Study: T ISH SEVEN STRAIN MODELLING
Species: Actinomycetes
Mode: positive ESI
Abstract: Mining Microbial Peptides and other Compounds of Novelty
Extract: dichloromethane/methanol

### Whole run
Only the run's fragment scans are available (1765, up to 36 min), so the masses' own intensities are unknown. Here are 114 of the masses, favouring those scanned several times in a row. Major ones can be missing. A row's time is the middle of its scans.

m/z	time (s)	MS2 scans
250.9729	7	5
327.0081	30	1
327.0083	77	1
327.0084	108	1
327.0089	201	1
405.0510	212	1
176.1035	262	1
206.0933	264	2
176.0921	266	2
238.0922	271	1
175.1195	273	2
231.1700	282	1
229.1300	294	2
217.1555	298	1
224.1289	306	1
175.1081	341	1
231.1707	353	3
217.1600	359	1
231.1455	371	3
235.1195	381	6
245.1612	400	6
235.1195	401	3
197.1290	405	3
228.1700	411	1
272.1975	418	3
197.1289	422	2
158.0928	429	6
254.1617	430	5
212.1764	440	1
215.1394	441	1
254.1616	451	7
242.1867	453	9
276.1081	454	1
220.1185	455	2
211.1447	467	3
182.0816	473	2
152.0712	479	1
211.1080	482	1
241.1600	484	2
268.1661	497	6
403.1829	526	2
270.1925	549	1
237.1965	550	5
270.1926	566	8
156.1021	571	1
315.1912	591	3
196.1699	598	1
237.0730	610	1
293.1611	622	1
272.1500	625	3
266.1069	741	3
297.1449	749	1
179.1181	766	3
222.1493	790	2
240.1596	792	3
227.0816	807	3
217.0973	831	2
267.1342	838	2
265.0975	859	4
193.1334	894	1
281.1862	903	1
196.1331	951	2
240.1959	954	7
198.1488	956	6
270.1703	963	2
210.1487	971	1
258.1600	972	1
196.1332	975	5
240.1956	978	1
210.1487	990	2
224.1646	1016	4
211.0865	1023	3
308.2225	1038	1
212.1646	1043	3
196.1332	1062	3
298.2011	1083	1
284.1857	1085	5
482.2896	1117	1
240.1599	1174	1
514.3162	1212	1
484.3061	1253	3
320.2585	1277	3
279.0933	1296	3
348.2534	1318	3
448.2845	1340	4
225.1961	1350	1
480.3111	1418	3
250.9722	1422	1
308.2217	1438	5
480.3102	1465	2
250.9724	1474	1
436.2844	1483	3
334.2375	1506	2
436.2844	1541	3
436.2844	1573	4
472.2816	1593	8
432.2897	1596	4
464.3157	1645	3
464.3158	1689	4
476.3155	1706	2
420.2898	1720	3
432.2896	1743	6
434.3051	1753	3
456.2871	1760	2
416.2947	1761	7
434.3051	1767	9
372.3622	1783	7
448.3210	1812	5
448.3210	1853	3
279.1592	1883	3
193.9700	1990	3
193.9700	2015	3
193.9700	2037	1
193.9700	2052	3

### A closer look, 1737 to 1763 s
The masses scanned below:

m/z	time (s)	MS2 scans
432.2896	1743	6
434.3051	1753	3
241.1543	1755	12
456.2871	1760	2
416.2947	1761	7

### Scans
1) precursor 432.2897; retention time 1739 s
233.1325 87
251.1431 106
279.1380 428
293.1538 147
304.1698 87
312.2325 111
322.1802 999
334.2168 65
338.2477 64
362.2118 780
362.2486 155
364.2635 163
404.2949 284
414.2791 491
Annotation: Tentative composition C29H38NO2+.
Peak assignments:
  414.2791 C29H36NO+ (loss of H2O)
  404.2949 C28H38NO+ (loss of CO)
  364.2635 C25H34NO+ (loss of C4H4O)
  362.2486 C25H32NO+ (loss of C4H6O)
  362.2118 C24H28NO2+ (loss of C5H10)
  338.2477 C23H32NO+ (loss of C6H6O)
  334.2168 C23H28NO+ (loss of C6H10O)
  322.1802 C21H24NO2+ (loss of C8H14)
  312.2325 C21H30NO+ (loss of C8H8O)
  304.1698 C21H22NO+ (loss of C8H16O)
  293.1538 C20H21O2+ (loss of C9H17N)
  279.1380 C19H19O2+ (loss of C10H19N)
  251.1431 C18H19O+ (loss of C11H19NO)
  233.1325 C18H17+ (loss of C11H21NO2)

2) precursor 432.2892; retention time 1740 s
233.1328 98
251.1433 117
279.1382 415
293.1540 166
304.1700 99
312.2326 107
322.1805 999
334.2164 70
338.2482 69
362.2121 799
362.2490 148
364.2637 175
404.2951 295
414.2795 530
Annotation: Likely formula C29H37NO2 ([M+H]+, ion C29H38NO2+).
Peak assignments:
  414.2795 C29H36NO+ (loss of H2O)
  404.2951 C28H38NO+ (loss of CO)
  364.2637 C25H34NO+ (loss of C4H4O)
  362.2490 C25H32NO+ (loss of C4H6O)
  362.2121 C24H28NO2+ (loss of C5H10)
  338.2482 C23H32NO+ (loss of C6H6O)
  334.2164 C23H28NO+ (loss of C6H10O)
  322.1805 C21H24NO2+ (loss of C8H14)
  312.2326 C21H30NO+ (loss of C8H8O)
  304.1700 C21H22NO+ (loss of C8H16O)
  293.1540 C20H21O2+ (loss of C9H17N)
  279.1382 C19H19O2+ (loss of C10H19N)
  251.1433 C18H19O+ (loss of C11H19NO)
  233.1328 C18H17+ (loss of C11H21NO2)

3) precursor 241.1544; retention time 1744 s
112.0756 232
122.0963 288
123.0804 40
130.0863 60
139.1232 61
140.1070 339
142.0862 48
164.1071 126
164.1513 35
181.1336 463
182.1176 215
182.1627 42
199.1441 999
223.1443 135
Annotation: The ion is C12H21N2O3+.
Peak assignments:
  223.1443 C12H19N2O2+ (loss of H2O)
  199.1441 C10H19N2O2+ (loss of C2H2O)
  182.1176 C10H16NO2+ (loss of C2H5NO)
  181.1336 C10H17N2O+ (loss of C2H4O2)
  164.1071 C10H14NO+ (loss of C2H7NO2)
  142.0862 C7H12NO2+ (loss of C5H9NO)
  139.1232 C8H15N2+ (loss of C4H6O3)
  130.0863 C6H12NO2+ (loss of C6H9NO)
  122.0963 C8H12N+ (loss of C4H9NO3)
  112.0756 C6H10NO+ (loss of C6H11NO2)

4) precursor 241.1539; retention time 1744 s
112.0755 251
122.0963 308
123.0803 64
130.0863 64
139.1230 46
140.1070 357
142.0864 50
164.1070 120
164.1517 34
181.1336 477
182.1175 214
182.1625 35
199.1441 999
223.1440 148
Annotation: The ion is C12H21N2O3+.
Peak assignments:
  223.1440 C12H19N2O2+ (loss of H2O)
  199.1441 C10H19N2O2+ (loss of C2H2O)
  182.1175 C10H16NO2+ (loss of C2H5NO)
  181.1336 C10H17N2O+ (loss of C2H4O2)
  164.1070 C10H14NO+ (loss of C2H7NO2)
  142.0864 C7H12NO2+ (loss of C5H9NO)
  139.1230 C8H15N2+ (loss of C4H6O3)
  130.0863 C6H12NO2+ (loss of C6H9NO)
  123.0803 C8H11O+ (loss of C4H10N2O2)
  122.0963 C8H12N+ (loss of C4H9NO3)
  112.0755 C6H10NO+ (loss of C6H11NO2)

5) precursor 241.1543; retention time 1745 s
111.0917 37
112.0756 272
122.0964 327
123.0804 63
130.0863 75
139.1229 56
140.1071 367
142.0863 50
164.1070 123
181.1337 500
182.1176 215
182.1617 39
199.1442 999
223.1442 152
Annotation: The ion is C12H21N2O3+.
Peak assignments:
  223.1442 C12H19N2O2+ (loss of H2O)
  199.1442 C10H19N2O2+ (loss of C2H2O)
  182.1176 C10H16NO2+ (loss of C2H5NO)
  181.1337 C10H17N2O+ (loss of C2H4O2)
  164.1070 C10H14NO+ (loss of C2H7NO2)
  142.0863 C7H12NO2+ (loss of C5H9NO)
  139.1229 C8H15N2+ (loss of C4H6O3)
  130.0863 C6H12NO2+ (loss of C6H9NO)
  123.0804 C8H11O+ (loss of C4H10N2O2)
  122.0964 C8H12N+ (loss of C4H9NO3)
  112.0756 C6H10NO+ (loss of C6H11NO2)

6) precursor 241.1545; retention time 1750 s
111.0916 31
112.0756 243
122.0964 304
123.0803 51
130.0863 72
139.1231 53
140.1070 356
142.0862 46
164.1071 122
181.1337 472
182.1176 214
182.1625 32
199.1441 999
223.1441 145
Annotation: The ion is C12H21N2O3+.
Peak assignments:
  223.1441 C12H19N2O2+ (loss of H2O)
  199.1441 C10H19N2O2+ (loss of C2H2O)
  182.1176 C10H16NO2+ (loss of C2H5NO)
  181.1337 C10H17N2O+ (loss of C2H4O2)
  164.1071 C10H14NO+ (loss of C2H7NO2)
  142.0862 C7H12NO2+ (loss of C5H9NO)
  139.1231 C8H15N2+ (loss of C4H6O3)
  130.0863 C6H12NO2+ (loss of C6H9NO)
  123.0803 C8H11O+ (loss of C4H10N2O2)
  122.0964 C8H12N+ (loss of C4H9NO3)
  112.0756 C6H10NO+ (loss of C6H11NO2)

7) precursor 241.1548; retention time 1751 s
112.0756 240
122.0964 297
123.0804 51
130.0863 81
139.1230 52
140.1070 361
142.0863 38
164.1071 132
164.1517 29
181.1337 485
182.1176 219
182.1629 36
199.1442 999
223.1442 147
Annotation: The ion is C12H21N2O3+.
Peak assignments:
  223.1442 C12H19N2O2+ (loss of H2O)
  199.1442 C10H19N2O2+ (loss of C2H2O)
  182.1176 C10H16NO2+ (loss of C2H5NO)
  181.1337 C10H17N2O+ (loss of C2H4O2)
  164.1071 C10H14NO+ (loss of C2H7NO2)
  139.1230 C8H15N2+ (loss of C4H6O3)
  130.0863 C6H12NO2+ (loss of C6H9NO)
  123.0804 C8H11O+ (loss of C4H10N2O2)
  122.0964 C8H12N+ (loss of C4H9NO3)
  112.0756 C6H10NO+ (loss of C6H11NO2)

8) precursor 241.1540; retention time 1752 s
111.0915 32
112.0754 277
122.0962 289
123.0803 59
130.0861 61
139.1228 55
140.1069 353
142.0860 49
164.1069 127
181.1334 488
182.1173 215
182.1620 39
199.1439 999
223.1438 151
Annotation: The ion is C12H21N2O3+.
Peak assignments:
  223.1438 C12H19N2O2+ (loss of H2O)
  199.1439 C10H19N2O2+ (loss of C2H2O)
  182.1173 C10H16NO2+ (loss of C2H5NO)
  181.1334 C10H17N2O+ (loss of C2H4O2)
  164.1069 C10H14NO+ (loss of C2H7NO2)
  142.0860 C7H12NO2+ (loss of C5H9NO)
  139.1228 C8H15N2+ (loss of C4H6O3)
  130.0861 C6H12NO2+ (loss of C6H9NO)
  123.0803 C8H11O+ (loss of C4H10N2O2)
  122.0962 C8H12N+ (loss of C4H9NO3)
  112.0754 C6H10NO+ (loss of C6H11NO2)

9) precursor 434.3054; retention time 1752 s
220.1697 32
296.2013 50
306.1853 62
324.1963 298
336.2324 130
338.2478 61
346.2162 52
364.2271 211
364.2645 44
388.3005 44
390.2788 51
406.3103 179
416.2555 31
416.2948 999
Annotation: The ion is C29H40NO2+.
Peak assignments:
  416.2948 C29H38NO+ (loss of H2O)
  406.3103 C28H40NO+ (loss of CO)
  390.2788 C27H36NO+ (loss of C2H4O)
  388.3005 C28H38N+ (loss of CH2O2)
  364.2645 C25H34NO+ (loss of C4H6O)
  364.2271 C24H30NO2+ (loss of C5H10)
  346.2162 C24H28NO+ (loss of C5H12O)
  338.2478 C23H32NO+ (loss of C6H8O)
  336.2324 C23H30NO+ (loss of C6H10O)
  324.1963 C21H26NO2+ (loss of C8H14)
  306.1853 C21H24NO+ (loss of C8H16O)
  296.2013 C20H26NO+ (loss of C9H14O)

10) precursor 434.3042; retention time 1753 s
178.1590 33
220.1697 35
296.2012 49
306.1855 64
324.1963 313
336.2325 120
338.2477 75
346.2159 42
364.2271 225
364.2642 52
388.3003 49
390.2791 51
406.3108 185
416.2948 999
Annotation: Likely formula C29H39NO2 ([M+H]+, ion C29H40NO2+).
Peak assignments:
  416.2948 C29H38NO+ (loss of H2O)
  406.3108 C28H40NO+ (loss of CO)
  390.2791 C27H36NO+ (loss of C2H4O)
  388.3003 C28H38N+ (loss of CH2O2)
  364.2642 C25H34NO+ (loss of C4H6O)
  364.2271 C24H30NO2+ (loss of C5H10)
  346.2159 C24H28NO+ (loss of C5H12O)
  338.2477 C23H32NO+ (loss of C6H8O)
  336.2325 C23H30NO+ (loss of C6H10O)
  324.1963 C21H26NO2+ (loss of C8H14)
  306.1855 C21H24NO+ (loss of C8H16O)
  296.2012 C20H26NO+ (loss of C9H14O)

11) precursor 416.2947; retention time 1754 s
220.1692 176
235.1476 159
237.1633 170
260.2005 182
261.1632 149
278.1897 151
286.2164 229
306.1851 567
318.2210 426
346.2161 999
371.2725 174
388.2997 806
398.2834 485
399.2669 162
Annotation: Tentative composition C29H38NO+.
Peak assignments:
  399.2669 C29H35O+ (loss of NH3)
  398.2834 C29H36N+ (loss of H2O)
  388.2997 C28H38N+ (loss of CO)
  371.2725 C28H35+ (loss of CH3NO)
  346.2161 C24H28NO+ (loss of C5H10)
  318.2210 C23H28N+ (loss of C6H10O)
  306.1851 C21H24NO+ (loss of C8H14)
  286.2164 C19H28NO+ (loss of C10H10)
  278.1897 C20H24N+ (loss of C9H14O)
  261.1632 C20H21+ (loss of C9H17NO)
  260.2005 C17H26NO+ (loss of C12H12)
  237.1633 C18H21+ (loss of C11H17NO)
  235.1476 C18H19+ (loss of C11H19NO)
  220.1692 C14H22NO+ (loss of C15H16)

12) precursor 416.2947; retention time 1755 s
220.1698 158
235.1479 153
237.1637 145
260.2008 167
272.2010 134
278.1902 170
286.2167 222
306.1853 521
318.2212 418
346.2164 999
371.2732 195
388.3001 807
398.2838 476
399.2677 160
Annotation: Tentative composition C29H38NO+.
Peak assignments:
  399.2677 C29H35O+ (loss of NH3)
  398.2838 C29H36N+ (loss of H2O)
  388.3001 C28H38N+ (loss of CO)
  371.2732 C28H35+ (loss of CH3NO)
  346.2164 C24H28NO+ (loss of C5H10)
  318.2212 C23H28N+ (loss of C6H10O)
  306.1853 C21H24NO+ (loss of C8H14)
  286.2167 C19H28NO+ (loss of C10H10)
  278.1902 C20H24N+ (loss of C9H14O)
  272.2010 C18H26NO+ (loss of C11H12)
  260.2008 C17H26NO+ (loss of C12H12)
  237.1637 C18H21+ (loss of C11H17NO)
  235.1479 C18H19+ (loss of C11H19NO)
  220.1698 C14H22NO+ (loss of C15H16)

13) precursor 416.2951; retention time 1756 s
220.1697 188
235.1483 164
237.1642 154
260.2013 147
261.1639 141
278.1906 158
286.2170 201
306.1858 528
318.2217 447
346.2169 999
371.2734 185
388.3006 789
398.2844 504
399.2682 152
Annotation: Tentative composition C29H38NO+.
Peak assignments:
  399.2682 C29H35O+ (loss of NH3)
  398.2844 C29H36N+ (loss of H2O)
  388.3006 C28H38N+ (loss of CO)
  371.2734 C28H35+ (loss of CH3NO)
  346.2169 C24H28NO+ (loss of C5H10)
  318.2217 C23H28N+ (loss of C6H10O)
  306.1858 C21H24NO+ (loss of C8H14)
  286.2170 C19H28NO+ (loss of C10H10)
  278.1906 C20H24N+ (loss of C9H14O)
  261.1639 C20H21+ (loss of C9H17NO)
  260.2013 C17H26NO+ (loss of C12H12)
  237.1642 C18H21+ (loss of C11H17NO)
  235.1483 C18H19+ (loss of C11H19NO)
  220.1697 C14H22NO+ (loss of C15H16)

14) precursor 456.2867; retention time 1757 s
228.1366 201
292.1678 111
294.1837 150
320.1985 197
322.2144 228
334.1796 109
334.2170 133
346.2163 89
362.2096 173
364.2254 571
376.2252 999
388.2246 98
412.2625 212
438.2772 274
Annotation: Likely formula C29H39NO2 ([M+Na]+, ion C29H39NNaO2+). Another ion of the same compound would help confirm this.
Peak assignments:
  438.2772 C29H37NNaO+ (loss of H2O)
  388.2246 C24H31NNaO2+ (loss of C5H8)
  346.2163 C24H28NO+ (loss of C5H11NaO)
  334.2170 C23H28NO+ (loss of C6H11NaO)

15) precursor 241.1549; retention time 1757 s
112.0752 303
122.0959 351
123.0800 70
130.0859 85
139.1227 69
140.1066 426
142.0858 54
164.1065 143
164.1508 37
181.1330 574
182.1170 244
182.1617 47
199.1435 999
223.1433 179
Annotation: Likely formula C12H20N2O3 ([M+H]+, ion C12H21N2O3+).
Peak assignments:
  223.1433 C12H19N2O2+ (loss of H2O)
  199.1435 C10H19N2O2+ (loss of C2H2O)
  182.1170 C10H16NO2+ (loss of C2H5NO)
  181.1330 C10H17N2O+ (loss of C2H4O2)
  164.1065 C10H14NO+ (loss of C2H7NO2)
  142.0858 C7H12NO2+ (loss of C5H9NO)
  139.1227 C8H15N2+ (loss of C4H6O3)
  130.0859 C6H12NO2+ (loss of C6H9NO)
  123.0800 C8H11O+ (loss of C4H10N2O2)
  122.0959 C8H12N+ (loss of C4H9NO3)
  112.0752 C6H10NO+ (loss of C6H11NO2)

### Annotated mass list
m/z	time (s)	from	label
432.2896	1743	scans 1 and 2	probably C29H37NO2 [M+H]+
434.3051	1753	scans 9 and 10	probably C29H39NO2 [M+H]+
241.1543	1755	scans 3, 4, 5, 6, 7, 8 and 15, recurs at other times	probably C12H20N2O3 [M+H]+ (perhaps background, or a peak's tail)
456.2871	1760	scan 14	probably C29H39NO2 [M+Na]+
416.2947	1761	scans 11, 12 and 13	tentatively C29H38NO+